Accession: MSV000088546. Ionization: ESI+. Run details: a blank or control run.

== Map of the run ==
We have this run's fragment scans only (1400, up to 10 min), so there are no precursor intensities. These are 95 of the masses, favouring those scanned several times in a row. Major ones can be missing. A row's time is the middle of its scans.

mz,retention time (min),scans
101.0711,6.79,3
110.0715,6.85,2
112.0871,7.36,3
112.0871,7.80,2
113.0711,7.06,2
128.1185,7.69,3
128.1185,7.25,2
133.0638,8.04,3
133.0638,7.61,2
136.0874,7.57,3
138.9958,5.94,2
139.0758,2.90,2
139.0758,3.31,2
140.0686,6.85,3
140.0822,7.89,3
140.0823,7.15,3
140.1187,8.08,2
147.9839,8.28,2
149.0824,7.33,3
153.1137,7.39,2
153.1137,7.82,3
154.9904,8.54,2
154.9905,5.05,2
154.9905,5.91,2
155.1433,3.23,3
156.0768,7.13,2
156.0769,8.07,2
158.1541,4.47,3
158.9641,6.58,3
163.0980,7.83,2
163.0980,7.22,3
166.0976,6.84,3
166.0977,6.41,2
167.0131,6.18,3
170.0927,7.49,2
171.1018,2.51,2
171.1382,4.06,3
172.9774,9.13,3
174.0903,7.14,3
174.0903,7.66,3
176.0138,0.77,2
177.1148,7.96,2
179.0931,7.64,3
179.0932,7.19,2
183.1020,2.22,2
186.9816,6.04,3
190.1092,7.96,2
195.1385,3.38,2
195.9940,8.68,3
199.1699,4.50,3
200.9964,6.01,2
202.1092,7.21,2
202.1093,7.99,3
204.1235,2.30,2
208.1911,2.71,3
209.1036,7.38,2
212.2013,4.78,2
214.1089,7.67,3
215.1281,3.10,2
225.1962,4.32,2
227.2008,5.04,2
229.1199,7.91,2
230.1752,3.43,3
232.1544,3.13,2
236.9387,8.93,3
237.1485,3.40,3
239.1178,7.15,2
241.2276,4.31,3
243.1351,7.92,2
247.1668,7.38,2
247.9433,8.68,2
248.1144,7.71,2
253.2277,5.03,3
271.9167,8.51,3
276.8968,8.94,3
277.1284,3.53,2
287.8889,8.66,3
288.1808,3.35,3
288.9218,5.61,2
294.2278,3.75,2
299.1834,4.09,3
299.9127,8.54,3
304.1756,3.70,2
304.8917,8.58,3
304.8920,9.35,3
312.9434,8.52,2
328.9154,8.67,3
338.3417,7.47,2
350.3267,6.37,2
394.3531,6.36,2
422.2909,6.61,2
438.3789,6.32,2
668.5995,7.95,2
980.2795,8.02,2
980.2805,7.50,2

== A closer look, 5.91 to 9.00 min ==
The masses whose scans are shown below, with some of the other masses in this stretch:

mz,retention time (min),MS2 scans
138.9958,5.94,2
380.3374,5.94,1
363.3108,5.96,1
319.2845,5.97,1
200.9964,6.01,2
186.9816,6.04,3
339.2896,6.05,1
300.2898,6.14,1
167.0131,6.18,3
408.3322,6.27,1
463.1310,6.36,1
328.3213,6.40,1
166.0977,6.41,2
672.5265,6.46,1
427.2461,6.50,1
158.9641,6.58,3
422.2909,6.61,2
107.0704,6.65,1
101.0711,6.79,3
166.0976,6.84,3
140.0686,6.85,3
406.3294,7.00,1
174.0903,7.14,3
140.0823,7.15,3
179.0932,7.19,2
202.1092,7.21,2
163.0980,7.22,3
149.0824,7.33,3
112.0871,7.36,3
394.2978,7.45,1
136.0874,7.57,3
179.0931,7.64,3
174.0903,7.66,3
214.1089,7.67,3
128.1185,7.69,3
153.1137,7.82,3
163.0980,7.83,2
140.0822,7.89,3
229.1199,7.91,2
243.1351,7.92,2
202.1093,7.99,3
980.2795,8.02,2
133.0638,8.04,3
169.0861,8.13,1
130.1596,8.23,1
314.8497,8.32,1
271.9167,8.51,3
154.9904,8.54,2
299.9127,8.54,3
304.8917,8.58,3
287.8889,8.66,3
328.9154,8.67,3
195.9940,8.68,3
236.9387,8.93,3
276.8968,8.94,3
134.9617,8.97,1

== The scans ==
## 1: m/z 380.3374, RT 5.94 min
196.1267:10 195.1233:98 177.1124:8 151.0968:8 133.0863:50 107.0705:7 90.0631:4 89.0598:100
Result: [M+NH4]+ of C20H42O5; a weak lead is 3,6,9,12-Tetraoxatetracosan-1-ol, CCCCCCCCCCCCOCCOCCOCCOCCO or something close to it. Class: Organooxygen compounds.
Assigned peaks: m/z 107.0705 C4H11O3+; m/z 151.0968 C6H15O4+; m/z 195.1233 C8H19O5+

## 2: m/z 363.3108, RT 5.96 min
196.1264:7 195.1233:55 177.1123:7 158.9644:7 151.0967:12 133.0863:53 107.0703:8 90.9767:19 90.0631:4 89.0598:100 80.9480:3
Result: Appears at about the same time as scan 1, and together they fit one molecule, C20H42O5, as [M+NH4]+ there and [M+H]+ here. That would make the ion C20H43O5+.
Assigned peaks: m/z 107.0703 C4H11O3+; m/z 151.0967 C6H15O4+; m/z 195.1233 C8H19O5+

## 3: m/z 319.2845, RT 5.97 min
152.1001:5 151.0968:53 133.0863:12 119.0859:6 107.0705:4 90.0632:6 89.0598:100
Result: Neutral formula C18H38O4 ([M+H]+); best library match Triethylene Glycol Monododecyl Ether, SMILES CCCCCCCCCCCCOCCOCCOCCO. Chain isomers are possible.
Assigned peaks: m/z 107.0705 C4H11O3+; m/z 151.0968 C6H15O4+

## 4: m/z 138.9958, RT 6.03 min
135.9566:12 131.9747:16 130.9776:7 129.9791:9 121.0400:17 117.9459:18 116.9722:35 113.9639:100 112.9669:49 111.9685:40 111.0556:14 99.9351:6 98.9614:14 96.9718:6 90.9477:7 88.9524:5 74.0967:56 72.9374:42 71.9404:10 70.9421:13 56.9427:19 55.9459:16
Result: Reads as inorganic or metal-containing ion.

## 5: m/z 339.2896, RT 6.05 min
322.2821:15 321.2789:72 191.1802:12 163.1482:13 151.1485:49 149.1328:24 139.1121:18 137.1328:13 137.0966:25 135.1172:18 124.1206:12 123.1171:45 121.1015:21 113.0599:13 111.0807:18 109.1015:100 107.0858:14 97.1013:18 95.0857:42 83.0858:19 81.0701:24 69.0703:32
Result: Composition C21H39O3+; not identified further.
Assigned peaks: m/z 69.0703 C5H9+; m/z 81.0701 C6H9+; m/z 83.0858 C6H11+; m/z 95.0857 C7H11+; m/z 97.1013 C7H13+; m/z 107.0858 C8H11+; m/z 109.1015 C8H13+; m/z 111.0807 C7H11O+; m/z 113.0599 C6H9O2+; m/z 121.1015 C9H13+; m/z 123.1171 C9H15+; m/z 135.1172 C10H15+; m/z 137.0966 C9H13O+; m/z 137.1328 C10H17+; m/z 139.1121 C9H15O+; m/z 149.1328 C11H17+; m/z 151.1485 C11H19+; m/z 163.1482 C12H19+; m/z 191.1802 C14H23+; m/z 321.2789 C21H37O2+

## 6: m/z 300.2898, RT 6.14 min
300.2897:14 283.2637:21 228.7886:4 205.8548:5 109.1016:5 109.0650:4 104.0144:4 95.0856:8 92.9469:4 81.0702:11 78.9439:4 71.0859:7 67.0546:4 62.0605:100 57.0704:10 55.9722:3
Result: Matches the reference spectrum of Palmitoylethanolamide. Formula C18H37NO2, ion [M+H]+, structure CCCCCCCCCCCCCCCC(=O)NCCO. Branching and double-bond position are not determined by this spectrum. Belongs to Carboximidic acids and derivatives.
Assigned peaks: m/z 57.0704 C4H9+; m/z 62.0605 C2H8NO+; m/z 67.0546 C5H7+; m/z 71.0859 C5H11+; m/z 81.0702 C6H9+; m/z 95.0856 C7H11+; m/z 109.1016 C8H13+; m/z 283.2637 C18H35O2+; m/z 300.2897 precursor

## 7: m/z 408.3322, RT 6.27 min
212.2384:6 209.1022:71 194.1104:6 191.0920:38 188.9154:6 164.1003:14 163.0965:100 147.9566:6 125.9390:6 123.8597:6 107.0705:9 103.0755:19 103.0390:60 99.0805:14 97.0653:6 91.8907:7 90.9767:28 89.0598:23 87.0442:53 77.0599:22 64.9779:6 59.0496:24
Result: Ion C21H46NO6+, likely [M+NH4]+ of C21H42O6; structure open.
Assigned peaks: m/z 59.0496 C3H7O+; m/z 77.0599 C3H9O2+; m/z 87.0442 C4H7O2+; m/z 97.0653 C6H9O+; m/z 99.0805 C6H11O+; m/z 103.0390 C4H7O3+; m/z 103.0755 C5H11O2+; m/z 107.0705 C4H11O3+; m/z 163.0965 C7H15O4+; m/z 191.0920 C8H15O5+; m/z 209.1022 C8H17O6+; m/z 212.2384 C14H30N+

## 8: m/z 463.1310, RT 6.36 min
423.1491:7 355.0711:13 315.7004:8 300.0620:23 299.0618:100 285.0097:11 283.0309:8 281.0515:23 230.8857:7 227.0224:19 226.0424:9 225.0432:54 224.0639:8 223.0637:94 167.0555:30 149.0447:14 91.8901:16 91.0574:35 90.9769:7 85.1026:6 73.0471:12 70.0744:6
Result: Low-mass fragments fit 149.0447 C5H9O5+. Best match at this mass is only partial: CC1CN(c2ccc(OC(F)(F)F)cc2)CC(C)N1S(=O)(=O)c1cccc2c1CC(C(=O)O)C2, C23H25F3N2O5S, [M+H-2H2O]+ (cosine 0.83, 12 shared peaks).

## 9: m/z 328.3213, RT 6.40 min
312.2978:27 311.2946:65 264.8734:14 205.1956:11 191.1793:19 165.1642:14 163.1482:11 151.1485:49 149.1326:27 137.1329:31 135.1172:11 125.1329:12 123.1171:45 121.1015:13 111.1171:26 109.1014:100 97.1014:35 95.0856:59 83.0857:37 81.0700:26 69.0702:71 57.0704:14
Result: Ion C20H42NO2+, likely [M+NH4]+ of C20H38O2; structure open.
Assigned peaks: m/z 57.0704 C4H9+; m/z 69.0702 C5H9+; m/z 81.0700 C6H9+; m/z 83.0857 C6H11+; m/z 95.0856 C7H11+; m/z 97.1014 C7H13+; m/z 109.1014 C8H13+; m/z 111.1171 C8H15+; m/z 121.1015 C9H13+; m/z 123.1171 C9H15+; m/z 125.1329 C9H17+; m/z 135.1172 C10H15+; m/z 137.1329 C10H17+; m/z 149.1326 C11H17+; m/z 151.1485 C11H19+; m/z 163.1482 C12H19+; m/z 165.1642 C12H21+; m/z 311.2946 C20H39O2+

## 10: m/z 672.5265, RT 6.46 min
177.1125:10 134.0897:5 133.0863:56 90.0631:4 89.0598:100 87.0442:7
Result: Ion C34H74NO11+, likely [M+NH4]+ of C34H70O11; structure open. Class: Organooxygen compounds.
Possible structures for C34H70O11 [M+NH4]+ (probability): CCCCCCCCCCCCCCOCCOCCOCCOCCOCCOCCOCCOCCOCCOCCO (28%); CCCCCCCCCCCCC(C)OCCOCCOCCOCCOCCOCCOCCOCCOCCOCCO (in silico) (5%); something else (67%)
Assigned peaks: m/z 87.0442 C4H7O2+; m/z 89.0598 C4H9O2+; m/z 133.0863 C6H13O3+; m/z 177.1125 C8H17O4+

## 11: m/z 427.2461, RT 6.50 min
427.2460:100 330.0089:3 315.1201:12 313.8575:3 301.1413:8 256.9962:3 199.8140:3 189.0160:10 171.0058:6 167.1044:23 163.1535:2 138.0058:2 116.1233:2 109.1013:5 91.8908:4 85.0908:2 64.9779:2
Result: Ion C24H36NaO5+, likely [M+Na]+ of C24H36O5; structure open. Class: Benzene and substituted derivatives.
Possible structures for C24H36O5 [M+Na]+ (probability): CCCCC(CC)COC(=O)c1ccccc1C(=O)OCC(CC)CCC(C)=O (in silico) (8%); 2-O-octanoyl 1-O-octyl benzene-1,2-dicarboxylate, CCCCCCCCOC(=O)c1ccccc1C(=O)OC(=O)CCCCCCC (5%); something else (87%)
Assigned peaks: m/z 109.1013 C8H13+; m/z 167.1044 C8H16NaO2+; m/z 189.0160 C8H6NaO4+; m/z 301.1413 C16H22NaO4+; m/z 315.1201 C16H20NaO5+; m/z 427.2460 precursor

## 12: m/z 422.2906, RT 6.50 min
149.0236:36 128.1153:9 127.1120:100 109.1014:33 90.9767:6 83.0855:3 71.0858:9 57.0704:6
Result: Ion C24H40NO5+, likely [M+NH4]+ of C24H36O5; structure open.
Possible structures for C24H36O5 [M+NH4]+ (probability): CCCCC(CC)COC(=O)c1ccccc1C(=O)OCC(CC)CCC(C)=O (in silico) (11%); something else (89%)
Assigned peaks: m/z 57.0704 C4H9+; m/z 71.0858 C5H11+; m/z 109.1014 C8H13+; m/z 127.1120 C8H15O+; m/z 149.0236 C8H5O3+

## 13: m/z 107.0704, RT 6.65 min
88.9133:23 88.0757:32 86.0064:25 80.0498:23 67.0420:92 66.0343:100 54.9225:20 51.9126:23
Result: No annotation.

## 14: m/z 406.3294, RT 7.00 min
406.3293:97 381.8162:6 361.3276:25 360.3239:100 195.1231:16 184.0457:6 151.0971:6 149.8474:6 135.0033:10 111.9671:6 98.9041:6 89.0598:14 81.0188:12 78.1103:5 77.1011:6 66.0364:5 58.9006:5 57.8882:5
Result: Ion C23H45NNaO3+, likely [M+Na]+ of C23H45NO3; structure open. This ion alone may not settle the call.
Assigned peaks: m/z 360.3239 C22H43NNaO+; m/z 406.3293 precursor

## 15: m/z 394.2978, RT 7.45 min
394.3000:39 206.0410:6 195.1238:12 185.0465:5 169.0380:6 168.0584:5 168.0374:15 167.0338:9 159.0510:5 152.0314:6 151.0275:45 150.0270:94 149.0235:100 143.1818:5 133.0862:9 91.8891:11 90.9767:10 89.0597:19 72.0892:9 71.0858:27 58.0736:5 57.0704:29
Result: Low-mass fragments fit 133.0862 C6H13O3+, 89.0597 C4H9O2+, 71.0858 C5H11+, 57.0704 C4H9+. Commonly read as 89.0597 (polyethylene glycol unit), though other structures fit.

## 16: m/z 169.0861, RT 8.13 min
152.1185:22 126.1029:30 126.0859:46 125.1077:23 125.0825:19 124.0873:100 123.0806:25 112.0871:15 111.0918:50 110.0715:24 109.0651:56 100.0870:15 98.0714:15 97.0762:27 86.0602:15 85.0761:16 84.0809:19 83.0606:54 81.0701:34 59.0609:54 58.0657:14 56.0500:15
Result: Precursor loses CH2O2 to 123.0806, C2H4O2 to 109.0651. Low-mass fragments fit 124.0873 C6H10N3+, 123.0806 C8H11O+, 112.0871 C5H10N3+, 111.0918 C6H11N2+, 110.0715 C5H8N3+, 109.0651 C7H9O+, 100.0870 C4H10N3+, 98.0714 C4H8N3+, 97.0762 C5H9N2+, 81.0701 C6H9+, 59.0609 C2H7N2+, 58.0657 C3H8N+. Commonly read as 110.0715 (histidine immonium), though other structures fit.

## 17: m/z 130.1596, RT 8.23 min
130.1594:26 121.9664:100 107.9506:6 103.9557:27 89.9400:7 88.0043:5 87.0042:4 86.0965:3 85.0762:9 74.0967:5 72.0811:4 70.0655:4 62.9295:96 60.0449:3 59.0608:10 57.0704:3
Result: Tentative composition C8H20N+. Some main peaks are unassigned, so the spectrum may be mixed.

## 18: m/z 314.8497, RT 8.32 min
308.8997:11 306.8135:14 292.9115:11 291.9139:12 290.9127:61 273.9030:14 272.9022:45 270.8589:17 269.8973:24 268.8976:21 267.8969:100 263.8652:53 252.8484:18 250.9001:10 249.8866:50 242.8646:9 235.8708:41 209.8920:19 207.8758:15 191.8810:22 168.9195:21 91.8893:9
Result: Reads as inorganic or metal-containing ion.

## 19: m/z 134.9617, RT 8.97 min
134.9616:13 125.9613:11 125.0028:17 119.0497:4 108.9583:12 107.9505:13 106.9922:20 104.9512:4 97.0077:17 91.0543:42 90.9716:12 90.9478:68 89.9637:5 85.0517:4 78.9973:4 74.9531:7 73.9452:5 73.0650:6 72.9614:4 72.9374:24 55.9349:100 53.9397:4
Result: Likely iron adduct ion: FeCH5NO3+.

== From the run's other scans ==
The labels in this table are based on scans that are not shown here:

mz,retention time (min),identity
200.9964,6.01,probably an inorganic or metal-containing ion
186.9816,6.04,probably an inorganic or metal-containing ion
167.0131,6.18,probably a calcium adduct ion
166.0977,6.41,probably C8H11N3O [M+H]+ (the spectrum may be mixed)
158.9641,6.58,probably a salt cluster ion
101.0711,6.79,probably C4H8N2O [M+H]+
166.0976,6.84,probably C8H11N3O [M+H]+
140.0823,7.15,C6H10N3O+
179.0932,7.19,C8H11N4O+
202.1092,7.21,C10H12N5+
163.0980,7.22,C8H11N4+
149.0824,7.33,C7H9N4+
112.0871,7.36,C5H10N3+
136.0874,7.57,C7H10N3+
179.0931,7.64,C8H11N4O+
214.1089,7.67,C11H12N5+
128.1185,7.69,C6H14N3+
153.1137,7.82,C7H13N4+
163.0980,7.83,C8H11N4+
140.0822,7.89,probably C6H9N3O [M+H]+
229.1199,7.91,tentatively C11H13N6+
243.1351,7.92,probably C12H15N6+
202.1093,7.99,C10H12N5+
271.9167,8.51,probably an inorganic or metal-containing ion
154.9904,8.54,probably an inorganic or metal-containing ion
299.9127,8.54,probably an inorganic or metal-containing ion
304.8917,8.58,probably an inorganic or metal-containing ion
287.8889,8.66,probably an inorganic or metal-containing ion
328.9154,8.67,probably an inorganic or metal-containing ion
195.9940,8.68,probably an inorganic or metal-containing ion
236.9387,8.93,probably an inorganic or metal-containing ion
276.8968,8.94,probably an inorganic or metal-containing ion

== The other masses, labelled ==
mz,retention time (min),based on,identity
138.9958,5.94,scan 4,probably an inorganic or metal-containing ion
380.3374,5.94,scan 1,"tentatively 3,6,9,12-Tetraoxatetracosan-1-ol or an isomer, C20H42O5 [M+NH4]+, usually a lab contaminant"
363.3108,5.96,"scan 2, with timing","probably [M+H]+ of the molecule that gives 380.3374 (tentatively 3,6,9,12-Tetraoxatetracosan-1-ol or an isomer), usually a lab contaminant"
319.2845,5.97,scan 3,"putatively Triethylene Glycol Monododecyl Ether or an isomer, C18H38O4 [M+H]+, usually a lab contaminant"
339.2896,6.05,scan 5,C21H39O3+
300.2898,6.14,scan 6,"putatively Palmitoylethanolamide or an isomer, C18H37NO2 [M+H]+"
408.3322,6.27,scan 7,probably C21H42O6 [M+NH4]+
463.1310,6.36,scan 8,unknown
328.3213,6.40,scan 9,probably C20H38O2 [M+NH4]+
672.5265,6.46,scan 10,"probably C34H70O11 [M+NH4]+, in a PEG-type series, so probably a contaminant"
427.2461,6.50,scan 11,probably C24H36O5 [M+Na]+
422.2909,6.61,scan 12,probably C24H36O5 [M+NH4]+
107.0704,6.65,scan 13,unknown
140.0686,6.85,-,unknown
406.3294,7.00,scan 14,probably C23H45NO3 [M+Na]+
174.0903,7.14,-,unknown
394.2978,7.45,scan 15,unknown
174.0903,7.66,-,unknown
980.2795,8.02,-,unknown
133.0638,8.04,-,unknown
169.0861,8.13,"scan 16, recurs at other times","unknown (perhaps background, or a peak's tail)"
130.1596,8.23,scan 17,tentatively C8H20N+ (the spectrum may be mixed)
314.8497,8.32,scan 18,probably an inorganic or metal-containing ion
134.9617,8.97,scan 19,probably an iron adduct ion

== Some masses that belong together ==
- At 5.94 min, 2 masses probably come from one molecule, tentatively 3,6,9,12-Tetraoxatetracosan-1-ol or an isomer (C20H42O5), usually a lab contaminant: 380.3374 [M+NH4]+ and 363.3108 [M+H]+.